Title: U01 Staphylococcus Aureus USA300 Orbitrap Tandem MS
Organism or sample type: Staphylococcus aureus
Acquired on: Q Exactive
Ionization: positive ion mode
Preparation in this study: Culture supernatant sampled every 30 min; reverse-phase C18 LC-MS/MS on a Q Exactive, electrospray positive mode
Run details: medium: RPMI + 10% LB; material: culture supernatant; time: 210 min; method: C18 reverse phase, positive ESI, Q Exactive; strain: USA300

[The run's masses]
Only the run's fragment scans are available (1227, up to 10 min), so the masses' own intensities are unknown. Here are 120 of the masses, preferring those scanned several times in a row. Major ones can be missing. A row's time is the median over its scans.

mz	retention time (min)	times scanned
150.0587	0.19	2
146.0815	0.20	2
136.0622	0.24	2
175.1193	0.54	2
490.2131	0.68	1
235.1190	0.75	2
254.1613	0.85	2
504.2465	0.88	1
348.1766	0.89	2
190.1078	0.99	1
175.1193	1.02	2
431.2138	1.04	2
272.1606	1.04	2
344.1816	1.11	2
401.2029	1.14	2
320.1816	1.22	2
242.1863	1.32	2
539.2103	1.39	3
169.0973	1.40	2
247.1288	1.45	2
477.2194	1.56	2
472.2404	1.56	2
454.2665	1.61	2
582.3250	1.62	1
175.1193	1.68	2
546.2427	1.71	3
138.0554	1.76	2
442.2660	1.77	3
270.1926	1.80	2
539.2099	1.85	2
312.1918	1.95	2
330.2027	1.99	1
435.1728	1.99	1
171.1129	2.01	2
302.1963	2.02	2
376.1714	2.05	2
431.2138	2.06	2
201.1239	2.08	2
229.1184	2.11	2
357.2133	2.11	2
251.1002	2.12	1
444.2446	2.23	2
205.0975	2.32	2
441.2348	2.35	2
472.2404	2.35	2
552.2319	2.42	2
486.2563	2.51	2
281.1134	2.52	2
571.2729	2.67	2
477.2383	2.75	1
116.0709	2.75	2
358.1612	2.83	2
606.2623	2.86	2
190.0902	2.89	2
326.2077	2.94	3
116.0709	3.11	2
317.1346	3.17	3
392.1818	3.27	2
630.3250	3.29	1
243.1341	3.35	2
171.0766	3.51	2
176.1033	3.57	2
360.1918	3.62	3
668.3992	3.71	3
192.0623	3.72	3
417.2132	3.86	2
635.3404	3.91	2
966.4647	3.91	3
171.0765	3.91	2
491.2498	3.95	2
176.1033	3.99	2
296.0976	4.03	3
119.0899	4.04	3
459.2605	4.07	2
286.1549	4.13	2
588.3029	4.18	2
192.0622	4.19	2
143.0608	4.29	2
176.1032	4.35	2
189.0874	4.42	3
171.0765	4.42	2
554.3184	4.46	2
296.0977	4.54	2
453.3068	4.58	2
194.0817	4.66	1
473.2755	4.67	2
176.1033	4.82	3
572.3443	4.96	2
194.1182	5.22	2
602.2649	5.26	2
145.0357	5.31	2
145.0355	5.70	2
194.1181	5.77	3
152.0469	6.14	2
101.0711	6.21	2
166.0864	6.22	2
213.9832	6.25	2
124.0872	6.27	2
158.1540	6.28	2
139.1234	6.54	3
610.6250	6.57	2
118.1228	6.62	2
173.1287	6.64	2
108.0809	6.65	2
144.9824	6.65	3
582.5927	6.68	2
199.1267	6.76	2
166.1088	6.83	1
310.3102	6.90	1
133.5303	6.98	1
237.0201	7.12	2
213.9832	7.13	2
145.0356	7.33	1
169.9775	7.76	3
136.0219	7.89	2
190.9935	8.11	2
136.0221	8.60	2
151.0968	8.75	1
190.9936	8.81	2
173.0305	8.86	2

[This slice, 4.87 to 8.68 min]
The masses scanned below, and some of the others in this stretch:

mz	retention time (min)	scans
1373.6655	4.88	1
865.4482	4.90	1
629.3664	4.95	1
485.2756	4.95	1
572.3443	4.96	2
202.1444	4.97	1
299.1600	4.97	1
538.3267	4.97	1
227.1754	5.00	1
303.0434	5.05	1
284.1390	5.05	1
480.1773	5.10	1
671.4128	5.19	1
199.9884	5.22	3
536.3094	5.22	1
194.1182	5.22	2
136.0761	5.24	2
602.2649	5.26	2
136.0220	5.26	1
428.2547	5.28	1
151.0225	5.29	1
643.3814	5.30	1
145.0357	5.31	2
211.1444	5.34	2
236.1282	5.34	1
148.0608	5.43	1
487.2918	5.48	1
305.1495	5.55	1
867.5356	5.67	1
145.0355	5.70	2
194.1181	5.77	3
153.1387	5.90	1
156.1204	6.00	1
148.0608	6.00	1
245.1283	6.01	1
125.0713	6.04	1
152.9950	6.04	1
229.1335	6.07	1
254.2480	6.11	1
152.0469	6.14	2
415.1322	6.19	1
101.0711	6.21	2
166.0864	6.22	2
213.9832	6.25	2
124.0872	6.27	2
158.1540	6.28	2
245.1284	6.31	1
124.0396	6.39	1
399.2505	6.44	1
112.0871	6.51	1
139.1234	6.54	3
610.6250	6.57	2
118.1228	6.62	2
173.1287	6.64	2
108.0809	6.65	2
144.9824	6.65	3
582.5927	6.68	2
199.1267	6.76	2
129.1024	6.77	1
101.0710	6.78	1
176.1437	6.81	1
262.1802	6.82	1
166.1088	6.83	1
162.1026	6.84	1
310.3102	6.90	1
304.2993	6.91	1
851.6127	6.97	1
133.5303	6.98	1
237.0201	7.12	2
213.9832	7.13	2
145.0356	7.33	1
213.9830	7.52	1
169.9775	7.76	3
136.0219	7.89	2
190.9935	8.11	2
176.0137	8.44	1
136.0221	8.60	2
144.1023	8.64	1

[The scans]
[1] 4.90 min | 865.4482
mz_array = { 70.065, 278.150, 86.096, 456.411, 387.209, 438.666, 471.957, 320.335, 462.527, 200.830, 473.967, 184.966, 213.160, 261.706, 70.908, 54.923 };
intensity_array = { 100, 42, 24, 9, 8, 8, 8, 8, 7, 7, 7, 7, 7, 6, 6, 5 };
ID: Small ions: 86.096 C5H12N+, 70.065 C4H8N+.

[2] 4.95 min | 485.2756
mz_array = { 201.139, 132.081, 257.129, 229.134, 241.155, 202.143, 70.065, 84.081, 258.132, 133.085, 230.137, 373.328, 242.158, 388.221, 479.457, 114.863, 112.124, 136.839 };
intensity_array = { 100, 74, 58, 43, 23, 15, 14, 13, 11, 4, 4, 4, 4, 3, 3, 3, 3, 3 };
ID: Likely formula C26H36N4O5 ([M+H]+, ion C26H37N4O5+). Estimated probability 0.93. Likely class: Carboxylic acids and derivatives.
Peak formulas, by exact mass: m/z 70.065 C4H8N+; m/z 84.081 C5H10N+; m/z 132.081 C9H10N+; m/z 201.139 C13H17N2+; m/z 229.134 C14H17N2O+; m/z 241.155 C12H21N2O3+; m/z 257.129 C15H17N2O2+

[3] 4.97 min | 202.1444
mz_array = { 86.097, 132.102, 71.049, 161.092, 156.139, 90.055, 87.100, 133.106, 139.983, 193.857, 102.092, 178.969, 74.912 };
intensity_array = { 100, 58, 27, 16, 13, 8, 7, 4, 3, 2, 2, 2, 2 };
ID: Likely formula C10H19NO3 ([M+H]+, ion C10H20NO3+). Estimated probability 0.98.
Peak formulas, by exact mass: m/z 71.049 C4H7O+; m/z 86.097 C5H12N+; m/z 90.055 C3H8NO2+; m/z 132.102 C6H14NO2+ (loss of C4H6O); m/z 156.139 C9H18NO+ (loss of CH2O2)

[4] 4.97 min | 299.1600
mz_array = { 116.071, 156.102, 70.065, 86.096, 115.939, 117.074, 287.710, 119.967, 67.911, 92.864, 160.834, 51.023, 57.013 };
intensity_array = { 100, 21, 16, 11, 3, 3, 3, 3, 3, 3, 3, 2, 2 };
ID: Tentatively CCC(C)C(NC(=O)C1CO1)C(=O)N1CCCC1C(=O)O or a related isomer (C14H22N2O5, [M+H]+). Estimated probability 0.51. Likely class: Carboxylic acids and derivatives.
Structure candidates for C14H22N2O5 [M+H]+, most likely first: CCC(C)C(NC(=O)C1CO1)C(=O)N1CCCC1C(=O)O 0.17; CCC(C)C(NC(=O)C(C)=O)C(=O)N1CCCC1C(=O)O (in silico) 0.03; something else 0.80
Peak formulas, by exact mass: m/z 70.065 C4H8N+; m/z 86.096 C5H12N+; m/z 116.071 C5H10NO2+; m/z 156.102 C8H14NO2+

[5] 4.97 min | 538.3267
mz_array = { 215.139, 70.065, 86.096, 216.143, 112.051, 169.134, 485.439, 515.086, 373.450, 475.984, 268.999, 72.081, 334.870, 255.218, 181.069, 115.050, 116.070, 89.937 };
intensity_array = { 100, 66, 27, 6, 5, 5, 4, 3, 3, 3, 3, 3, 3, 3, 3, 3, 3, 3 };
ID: Likely formula C26H43N5O7 ([M+H]+, ion C26H44N5O7+). Estimated probability 0.96. Likely class: Polypeptides.
Peak formulas, by exact mass: m/z 70.065 C4H8N+; m/z 86.096 C5H12N+; m/z 112.051 C4H6N3O+; m/z 169.134 C9H17N2O+; m/z 215.139 C10H19N2O3+

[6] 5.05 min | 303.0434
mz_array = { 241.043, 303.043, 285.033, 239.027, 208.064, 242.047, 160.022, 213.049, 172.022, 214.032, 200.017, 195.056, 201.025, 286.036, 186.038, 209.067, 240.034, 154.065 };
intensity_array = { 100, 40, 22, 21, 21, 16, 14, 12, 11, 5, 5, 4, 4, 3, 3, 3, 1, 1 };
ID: Likely formula C14H10N2O4S ([M+H]+, ion C14H11N2O4S+). Estimated probability 0.99.
Peak formulas, by exact mass: m/z 160.022 C9H6NS+; m/z 172.022 C10H6NS+; m/z 195.056 C12H7N2O+; m/z 200.017 C11H6NOS+; m/z 208.064 C13H8N2O+•; m/z 213.049 C12H9N2S+ (loss of C2H2O4); m/z 214.032 C12H8NOS+ (loss of C2H3NO3); m/z 239.027 C13H7N2OS+ (loss of CH2O2 + H2O); m/z 241.043 C13H9N2OS+ (loss of CH2O3); m/z 285.033 C14H9N2O3S+ (loss of H2O); m/z 303.043 C14H11N2O4S+ precursor

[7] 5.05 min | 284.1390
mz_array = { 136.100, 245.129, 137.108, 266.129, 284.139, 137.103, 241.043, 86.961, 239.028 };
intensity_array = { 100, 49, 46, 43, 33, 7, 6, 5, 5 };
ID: Ion C16H18N3O2+; neutral C16H17N3O2, RDBE 10; structure open.
Peak formulas, by exact mass: m/z 136.100 C8H12N2+•; m/z 137.108 C8H13N2+; m/z 245.129 C14H17N2O2+ (loss of C2HN); m/z 266.129 C16H16N3O+ (loss of H2O); m/z 284.139 C16H18N3O2+ precursor

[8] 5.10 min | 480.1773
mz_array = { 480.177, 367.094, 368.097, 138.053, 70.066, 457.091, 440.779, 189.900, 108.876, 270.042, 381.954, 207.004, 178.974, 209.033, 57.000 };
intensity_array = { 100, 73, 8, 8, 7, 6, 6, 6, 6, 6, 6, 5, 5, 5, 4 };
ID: Likely formula C20H31N3O7S ([M+Na]+, ion C20H31N3NaO7S+). This ion alone may not settle the call. Estimated probability 0.92.
Peak formulas, by exact mass: m/z 70.066 C4H8N+; m/z 138.053 C5H9NNaO2+; m/z 367.094 C14H20N2NaO6S+; m/z 480.177 C20H31N3NaO7S+ precursor

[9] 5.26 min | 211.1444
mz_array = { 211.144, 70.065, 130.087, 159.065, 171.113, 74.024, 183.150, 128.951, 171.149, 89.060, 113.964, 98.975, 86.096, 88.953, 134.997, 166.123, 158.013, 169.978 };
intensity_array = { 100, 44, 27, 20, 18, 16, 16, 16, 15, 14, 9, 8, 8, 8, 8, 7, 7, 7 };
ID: Ion formula C11H19N2O2+; adduct and structure open. This scan alone may not settle the call. Estimated probability 0.92.
Peak formulas, by exact mass: m/z 70.065 C4H8N+; m/z 74.024 C2H4NO2+; m/z 86.096 C5H12N+; m/z 130.087 C6H12NO2+ (loss of C5H7N); m/z 166.123 C10H16NO+ (loss of CH3NO); m/z 171.113 C8H15N2O2+ (loss of C3H4); m/z 183.150 C10H19N2O+ (loss of CO); m/z 211.144 C11H19N2O2+ precursor

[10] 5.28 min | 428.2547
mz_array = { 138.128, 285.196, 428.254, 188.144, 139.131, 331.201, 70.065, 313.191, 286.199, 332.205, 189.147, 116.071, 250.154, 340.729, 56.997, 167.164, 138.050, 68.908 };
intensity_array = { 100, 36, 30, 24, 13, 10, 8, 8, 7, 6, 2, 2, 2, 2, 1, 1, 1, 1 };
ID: Likely formula C24H33N3O4 ([M+H]+, ion C24H34N3O4+). Estimated probability 0.72. Likely class: Carboxylic acids and derivatives.
Peak formulas, by exact mass: m/z 70.065 C4H8N+; m/z 138.128 C9H16N+; m/z 188.144 C13H18N+; m/z 285.196 C18H25N2O+; m/z 313.191 C19H25N2O2+; m/z 331.201 C19H27N2O3+ (loss of C5H7NO); m/z 428.254 C24H34N3O4+ precursor

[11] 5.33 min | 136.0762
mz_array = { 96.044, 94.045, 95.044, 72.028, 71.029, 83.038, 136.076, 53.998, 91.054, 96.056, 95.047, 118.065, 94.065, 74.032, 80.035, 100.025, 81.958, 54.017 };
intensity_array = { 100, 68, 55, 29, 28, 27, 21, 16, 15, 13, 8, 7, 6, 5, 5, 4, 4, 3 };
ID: Ion formula C8H10NO+; adduct and structure open.

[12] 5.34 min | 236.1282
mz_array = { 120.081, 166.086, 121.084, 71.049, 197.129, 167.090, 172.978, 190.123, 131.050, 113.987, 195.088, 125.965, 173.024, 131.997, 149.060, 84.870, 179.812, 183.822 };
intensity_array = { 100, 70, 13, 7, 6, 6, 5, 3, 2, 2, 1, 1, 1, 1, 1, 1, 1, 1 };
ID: [M+H]+, C13H17NO3, CCCC(=O)NC(Cc1ccccc1)C(=O)O, Phe-C4:0 [level 2].
Peak formulas, by exact mass: m/z 71.049 C4H7O+ (*C(=O)CCC); m/z 120.081 C8H10N+ phenylalanine immonium; m/z 131.050 C9H7O+; m/z 149.060 C9H9O2+ (*C(Cc1ccccc1)C(=O)O); m/z 166.086 C9H12NO2+ (*NC(Cc1ccccc1)C(=O)O); m/z 190.123 C12H16NO+ (loss of CH2O2)

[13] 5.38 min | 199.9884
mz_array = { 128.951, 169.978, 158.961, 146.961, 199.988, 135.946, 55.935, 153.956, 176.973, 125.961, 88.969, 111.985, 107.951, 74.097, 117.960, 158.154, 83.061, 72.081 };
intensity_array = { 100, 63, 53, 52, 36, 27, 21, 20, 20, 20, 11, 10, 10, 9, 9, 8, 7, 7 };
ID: Likely inorganic or metal-containing ion. Estimated probability 0.80.

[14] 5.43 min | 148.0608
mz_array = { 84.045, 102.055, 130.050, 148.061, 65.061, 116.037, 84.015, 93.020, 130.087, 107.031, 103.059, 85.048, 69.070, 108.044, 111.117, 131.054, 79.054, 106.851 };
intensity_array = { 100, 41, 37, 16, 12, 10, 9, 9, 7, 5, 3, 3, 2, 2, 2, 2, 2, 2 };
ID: Tentatively glutamic acid, NC(CCC(=O)O)C(=O)O or a related isomer (C5H9NO4, [M+H]+). Estimated probability 0.69. Likely class: Carboxylic acids and derivatives.
Structure candidates for C5H9NO4 [M+H]+, most likely first: glutamic acid, NC(CCC(=O)O)C(=O)O 0.40; 4,5-dihydroxypyrrolidine-2-carboxylic acid, O=C(O)C1CC(O)C(O)N1 0.04; something else 0.56
Peak formulas, by exact mass: m/z 84.045 C4H6NO+ (loss of CH2O2 + H2O); m/z 102.055 C4H8NO2+ (loss of CH2O2); m/z 130.050 C5H8NO3+ (loss of H2O); m/z 148.061 C5H10NO4+ precursor

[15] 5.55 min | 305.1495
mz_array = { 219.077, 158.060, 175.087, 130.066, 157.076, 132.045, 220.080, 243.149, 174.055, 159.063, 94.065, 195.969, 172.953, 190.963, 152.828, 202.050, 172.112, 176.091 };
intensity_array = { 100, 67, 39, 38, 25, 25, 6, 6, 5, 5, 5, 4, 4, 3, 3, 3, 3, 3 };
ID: Likely formula C16H20N2O4 ([M+H]+, ion C16H21N2O4+). Estimated probability 0.81.
Peak formulas, by exact mass: m/z 94.065 C6H8N+; m/z 130.066 C9H8N+; m/z 132.045 C8H6NO+; m/z 157.076 C10H9N2+; m/z 158.060 C10H8NO+; m/z 174.055 C10H8NO2+; m/z 175.087 C10H11N2O+; m/z 219.077 C11H11N2O3+ (loss of C5H10O); m/z 243.149 C15H19N2O+ (loss of CH2O3)

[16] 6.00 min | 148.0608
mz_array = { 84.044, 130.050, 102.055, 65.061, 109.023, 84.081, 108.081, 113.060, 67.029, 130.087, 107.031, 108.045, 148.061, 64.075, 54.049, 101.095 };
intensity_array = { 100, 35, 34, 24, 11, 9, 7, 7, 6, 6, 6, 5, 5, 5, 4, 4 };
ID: Tentatively glutamic acid, NC(CCC(=O)O)C(=O)O or a related isomer (C5H9NO4, [M+H]+). Estimated probability 0.67.
Structure candidates for C5H9NO4 [M+H]+, most likely first: glutamic acid, NC(CCC(=O)O)C(=O)O 0.39; 4,5-dihydroxypyrrolidine-2-carboxylic acid, O=C(O)C1CC(O)C(O)N1 0.04; something else 0.57
Peak formulas, by exact mass: m/z 84.044 C4H6NO+ (loss of CH2O2 + H2O); m/z 102.055 C4H8NO2+ (loss of CH2O2); m/z 130.050 C5H8NO3+ (loss of H2O); m/z 148.061 C5H10NO4+ precursor

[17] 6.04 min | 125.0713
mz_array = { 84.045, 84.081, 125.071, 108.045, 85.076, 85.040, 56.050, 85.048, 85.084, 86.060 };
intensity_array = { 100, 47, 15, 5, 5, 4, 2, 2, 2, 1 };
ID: Ion formula C6H9N2O+; adduct and structure open. Estimated probability 1.00.
Peak formulas, by exact mass: m/z 84.045 C4H6NO+ (loss of C2H3N); m/z 85.040 C3H5N2O+ (loss of C3H4); m/z 108.045 C6H6NO+ (loss of NH3); m/z 125.071 C6H9N2O+ precursor

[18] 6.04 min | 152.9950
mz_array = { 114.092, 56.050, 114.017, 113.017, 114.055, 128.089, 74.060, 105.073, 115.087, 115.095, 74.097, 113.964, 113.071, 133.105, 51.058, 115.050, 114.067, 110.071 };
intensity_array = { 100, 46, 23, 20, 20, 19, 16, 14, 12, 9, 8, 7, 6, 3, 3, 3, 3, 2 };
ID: No confident match or formula.

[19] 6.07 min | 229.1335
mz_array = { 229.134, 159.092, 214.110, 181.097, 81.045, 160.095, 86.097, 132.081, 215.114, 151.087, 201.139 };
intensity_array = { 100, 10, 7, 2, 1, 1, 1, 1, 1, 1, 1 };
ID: Likely formula C14H16N2O ([M+H]+, ion C14H17N2O+). Estimated probability 0.86.
Structure candidates for C14H16N2O [M+H]+, most likely first: 7-methoxy-1,2,3,4-tetrahydroacridin-9-amine, COc1ccc2nc3c(c(N)c2c1)CCCC3 0.18; something else 0.82
Peak formulas, by exact mass: m/z 81.045 C4H5N2+; m/z 86.097 C5H12N+; m/z 132.081 C9H10N+ (loss of C5H7NO); m/z 151.087 C8H11N2O+ (loss of C6H6); m/z 159.092 C10H11N2+ (loss of C4H6O); m/z 201.139 C13H17N2+ (loss of CO); m/z 214.110 C13H14N2O+•; m/z 229.134 C14H17N2O+ precursor

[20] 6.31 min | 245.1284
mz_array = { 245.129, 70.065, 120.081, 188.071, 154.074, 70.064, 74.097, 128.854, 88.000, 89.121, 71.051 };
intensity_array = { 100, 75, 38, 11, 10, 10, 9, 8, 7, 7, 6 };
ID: Tentatively cyclo(L-Phe-D-Pro), O=C1NC(Cc2ccccc2)C(=O)N2CCCC12 or a related isomer (C14H16N2O2, [M+H]+). Estimated probability 0.53.
Peak formulas, by exact mass: m/z 70.065 C4H8N+; m/z 74.097 C4H12N+; m/z 120.081 C8H10N+; m/z 154.074 C7H10N2O2+•; m/z 188.071 C11H10NO2+ (loss of C3H7N); m/z 245.129 C14H17N2O2+ precursor

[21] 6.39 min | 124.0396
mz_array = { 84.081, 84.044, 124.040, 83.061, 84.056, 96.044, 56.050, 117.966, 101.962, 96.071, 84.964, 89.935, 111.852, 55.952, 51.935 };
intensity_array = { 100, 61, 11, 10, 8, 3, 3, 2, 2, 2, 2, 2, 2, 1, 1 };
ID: Small ions: 84.044 C4H6NO+.

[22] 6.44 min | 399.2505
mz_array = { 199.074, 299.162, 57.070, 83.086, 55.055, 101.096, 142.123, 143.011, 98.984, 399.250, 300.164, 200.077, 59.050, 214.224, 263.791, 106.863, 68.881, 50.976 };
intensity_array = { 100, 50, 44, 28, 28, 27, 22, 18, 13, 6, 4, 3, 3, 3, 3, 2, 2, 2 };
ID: Ion formula C18H40O7P+; adduct and structure open. Estimated probability 1.00. Likely class: Organic phosphoric acids and derivatives.
Peak formulas, by exact mass: m/z 55.055 C4H7+; m/z 57.070 C4H9+; m/z 83.086 C6H11+; m/z 98.984 H4O4P+; m/z 101.096 C6H13O+; m/z 143.011 C2H8O5P+; m/z 199.074 C6H16O5P+; m/z 299.162 C12H28O6P+; m/z 399.250 C18H40O7P+ precursor

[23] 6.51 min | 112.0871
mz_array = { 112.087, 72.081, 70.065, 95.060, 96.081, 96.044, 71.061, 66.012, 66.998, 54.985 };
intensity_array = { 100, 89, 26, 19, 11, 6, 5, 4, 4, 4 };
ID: Likely formula C5H9N3 ([M+H]+, ion C5H10N3+). Estimated probability 0.85.
Structure candidates for C5H9N3 [M+H]+, most likely first: 2,5-dihydropyrrole-1-carboximidamide, N=C(N)N1CC=CC1 0.14; Histamine, NCCc1c[nH]cn1 0.13; something else 0.73
Peak formulas, by exact mass: m/z 70.065 C4H8N+ (loss of CH2N2); m/z 71.061 C3H7N2+ (loss of C2H3N); m/z 72.081 C4H10N+ (loss of CN2); m/z 95.060 C5H7N2+ (loss of NH3); m/z 112.087 C5H10N3+ precursor

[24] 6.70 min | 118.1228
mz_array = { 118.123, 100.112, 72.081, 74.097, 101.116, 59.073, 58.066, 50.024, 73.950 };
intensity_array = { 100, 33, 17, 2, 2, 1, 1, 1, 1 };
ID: Likely formula C6H15NO ([M+H]+, ion C6H16NO+). Estimated probability 0.97.
Structure candidates for C6H15NO [M+H]+, most likely first: N,N-Diethylethanolamine, CCN(CC)CCO 0.37; 3-(ethylamino)butan-2-ol, CCNC(C)C(C)O 0.07; something else 0.56
Peak formulas, by exact mass: m/z 72.081 C4H10N+ (loss of C2H6O); m/z 74.097 C4H12N+ (loss of C2H4O); m/z 100.112 C6H14N+ (loss of H2O); m/z 118.123 C6H16NO+ precursor

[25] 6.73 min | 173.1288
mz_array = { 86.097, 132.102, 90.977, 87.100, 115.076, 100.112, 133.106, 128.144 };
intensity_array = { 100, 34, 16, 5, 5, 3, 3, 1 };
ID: Ion formula C8H17N2O2+; adduct and structure open. Estimated probability 0.99. Likely class: Carboxylic acids and derivatives.
Peak formulas, by exact mass: m/z 86.097 C5H12N+ (loss of C3H5NO2); m/z 115.076 C6H11O2+ (loss of C2H6N2); m/z 132.102 C6H14NO2+ (loss of C2H3N)

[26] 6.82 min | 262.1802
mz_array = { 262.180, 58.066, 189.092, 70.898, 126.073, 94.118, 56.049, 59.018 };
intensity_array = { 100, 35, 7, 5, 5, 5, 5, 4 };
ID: Ion formula C16H24NO2+; adduct and structure open. Estimated probability 0.93.
Structure candidates, most likely first: Axomadol, COc1cccc(C2(O)CC(O)CCC2CN(C)C)c1 as [M+H-H2O]+ 0.20; CN(C)CC1CCC2CC2C1(O)c1cccc(O)c1 as [M+H]+ 0.04; something else 0.76
Peak formulas, by exact mass: m/z 56.049 C3H6N+; m/z 58.066 C3H8N+; m/z 189.092 C12H13O2+ (loss of C4H11N); m/z 262.180 C16H24NO2+ precursor

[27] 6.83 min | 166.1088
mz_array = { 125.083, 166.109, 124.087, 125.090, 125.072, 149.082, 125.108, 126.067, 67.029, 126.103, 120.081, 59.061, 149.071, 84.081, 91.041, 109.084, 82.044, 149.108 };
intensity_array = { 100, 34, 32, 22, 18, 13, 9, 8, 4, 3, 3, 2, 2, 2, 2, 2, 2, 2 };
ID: Ion formula C7H12N5+; adduct and structure open. Estimated probability 1.00.
Peak formulas, by exact mass: m/z 124.087 C6H10N3+ (loss of CH2N2); m/z 125.083 C5H9N4+ (loss of C2H3N); m/z 149.082 C7H9N4+ (loss of NH3); m/z 166.109 C7H12N5+ precursor

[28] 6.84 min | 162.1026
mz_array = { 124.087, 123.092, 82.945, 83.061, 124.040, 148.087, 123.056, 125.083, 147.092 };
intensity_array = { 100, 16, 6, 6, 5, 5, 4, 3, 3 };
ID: Ion formula C9H12N3+; adduct and structure open. Estimated probability 0.96.
Peak formulas, by exact mass: m/z 83.061 C4H7N2+ (loss of C5H5N); m/z 123.092 C7H11N2+ (loss of C2HN); m/z 124.087 C6H10N3+ (loss of C3H2); m/z 148.087 C8H10N3+ (loss of CH2)

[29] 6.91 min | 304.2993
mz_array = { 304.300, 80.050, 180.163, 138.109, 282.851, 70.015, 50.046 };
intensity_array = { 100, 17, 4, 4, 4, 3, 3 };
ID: Tentative composition C21H38N+.

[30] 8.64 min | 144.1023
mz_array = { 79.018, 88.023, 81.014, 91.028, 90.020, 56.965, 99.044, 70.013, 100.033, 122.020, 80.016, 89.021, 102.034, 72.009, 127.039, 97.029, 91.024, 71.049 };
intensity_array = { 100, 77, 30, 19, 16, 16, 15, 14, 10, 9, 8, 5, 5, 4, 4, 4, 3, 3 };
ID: Tentative composition C7H14NO2+. Some main peaks are unassigned, so the spectrum may be mixed.

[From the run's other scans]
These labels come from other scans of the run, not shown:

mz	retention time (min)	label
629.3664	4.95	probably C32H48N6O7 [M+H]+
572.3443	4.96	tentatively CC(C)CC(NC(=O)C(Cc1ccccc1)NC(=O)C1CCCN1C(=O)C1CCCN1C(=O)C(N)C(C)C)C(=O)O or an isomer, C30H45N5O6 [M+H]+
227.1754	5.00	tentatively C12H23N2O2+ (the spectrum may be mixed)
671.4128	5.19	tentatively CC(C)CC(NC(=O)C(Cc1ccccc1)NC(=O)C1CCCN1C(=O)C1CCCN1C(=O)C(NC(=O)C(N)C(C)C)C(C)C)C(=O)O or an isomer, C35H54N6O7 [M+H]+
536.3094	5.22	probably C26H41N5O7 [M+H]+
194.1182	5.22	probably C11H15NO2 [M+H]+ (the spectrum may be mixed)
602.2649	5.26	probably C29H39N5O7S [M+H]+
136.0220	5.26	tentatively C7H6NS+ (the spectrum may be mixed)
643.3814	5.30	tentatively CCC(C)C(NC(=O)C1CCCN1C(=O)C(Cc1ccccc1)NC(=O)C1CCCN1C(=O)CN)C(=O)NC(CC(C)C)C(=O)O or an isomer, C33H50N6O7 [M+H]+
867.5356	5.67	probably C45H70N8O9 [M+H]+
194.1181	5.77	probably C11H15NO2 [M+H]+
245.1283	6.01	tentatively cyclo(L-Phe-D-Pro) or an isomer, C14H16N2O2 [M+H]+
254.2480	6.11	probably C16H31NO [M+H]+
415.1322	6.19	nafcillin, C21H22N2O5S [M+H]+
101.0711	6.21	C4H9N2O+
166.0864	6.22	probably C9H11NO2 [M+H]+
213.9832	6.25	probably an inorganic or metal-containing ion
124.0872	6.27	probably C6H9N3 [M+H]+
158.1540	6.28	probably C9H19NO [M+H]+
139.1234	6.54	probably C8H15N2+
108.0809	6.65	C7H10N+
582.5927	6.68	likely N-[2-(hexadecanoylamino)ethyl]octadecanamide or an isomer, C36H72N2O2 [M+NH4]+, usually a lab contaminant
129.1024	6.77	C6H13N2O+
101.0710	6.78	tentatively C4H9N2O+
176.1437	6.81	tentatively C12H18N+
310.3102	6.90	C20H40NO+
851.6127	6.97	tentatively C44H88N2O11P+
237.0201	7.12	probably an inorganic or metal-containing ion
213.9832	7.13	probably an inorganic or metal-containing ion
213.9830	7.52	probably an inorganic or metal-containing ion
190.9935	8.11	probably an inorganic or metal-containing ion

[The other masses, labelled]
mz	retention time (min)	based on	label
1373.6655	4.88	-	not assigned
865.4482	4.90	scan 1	not assigned
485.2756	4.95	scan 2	probably C26H36N4O5 [M+H]+
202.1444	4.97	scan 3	probably C10H19NO3 [M+H]+
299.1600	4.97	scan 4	tentatively CCC(C)C(NC(=O)C1CO1)C(=O)N1CCCC1C(=O)O or an isomer, C14H22N2O5 [M+H]+
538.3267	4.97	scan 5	probably C26H43N5O7 [M+H]+
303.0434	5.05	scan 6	probably C14H10N2O4S [M+H]+
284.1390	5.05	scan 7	C16H18N3O2+
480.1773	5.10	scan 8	probably C20H31N3O7S [M+Na]+
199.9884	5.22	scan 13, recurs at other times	probably an inorganic or metal-containing ion (perhaps background, or a peak's tail)
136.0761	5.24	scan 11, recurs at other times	probably C8H10NO+ (perhaps background, or a peak's tail)
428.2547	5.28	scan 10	probably C24H33N3O4 [M+H]+
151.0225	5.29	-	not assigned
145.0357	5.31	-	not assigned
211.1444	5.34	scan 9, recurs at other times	probably C11H19N2O2+ (perhaps background, or a peak's tail)
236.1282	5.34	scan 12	putatively Phe-C4:0, C13H17NO3 [M+H]+
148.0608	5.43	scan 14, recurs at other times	tentatively glutamic acid or an isomer, C5H9NO4 [M+H]+ (perhaps background, or a peak's tail)
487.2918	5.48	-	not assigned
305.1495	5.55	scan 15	probably C16H20N2O4 [M+H]+
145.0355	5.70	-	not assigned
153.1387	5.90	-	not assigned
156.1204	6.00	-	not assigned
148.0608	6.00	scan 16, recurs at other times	tentatively glutamic acid or an isomer, C5H9NO4 [M+H]+ (perhaps background, or a peak's tail)
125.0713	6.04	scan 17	C6H9N2O+
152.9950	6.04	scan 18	not assigned
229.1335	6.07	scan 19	probably C14H16N2O [M+H]+
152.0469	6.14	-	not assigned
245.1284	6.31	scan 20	tentatively cyclo(L-Phe-D-Pro) or an isomer, C14H16N2O2 [M+H]+
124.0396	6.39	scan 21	not assigned
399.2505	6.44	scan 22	C18H40O7P+
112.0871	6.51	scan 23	probably C5H9N3 [M+H]+
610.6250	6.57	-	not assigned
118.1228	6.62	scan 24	probably C6H15NO [M+H]+
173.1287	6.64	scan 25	C8H17N2O2+
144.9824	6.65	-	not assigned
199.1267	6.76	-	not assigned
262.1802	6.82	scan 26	C16H24NO2+
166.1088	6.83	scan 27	C7H12N5+
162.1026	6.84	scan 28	C9H12N3+
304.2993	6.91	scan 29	tentatively C21H38N+
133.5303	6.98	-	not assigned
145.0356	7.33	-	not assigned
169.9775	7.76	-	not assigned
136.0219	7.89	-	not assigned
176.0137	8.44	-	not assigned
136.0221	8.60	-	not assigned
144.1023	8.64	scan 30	tentatively C7H14NO2+ (the spectrum may be mixed)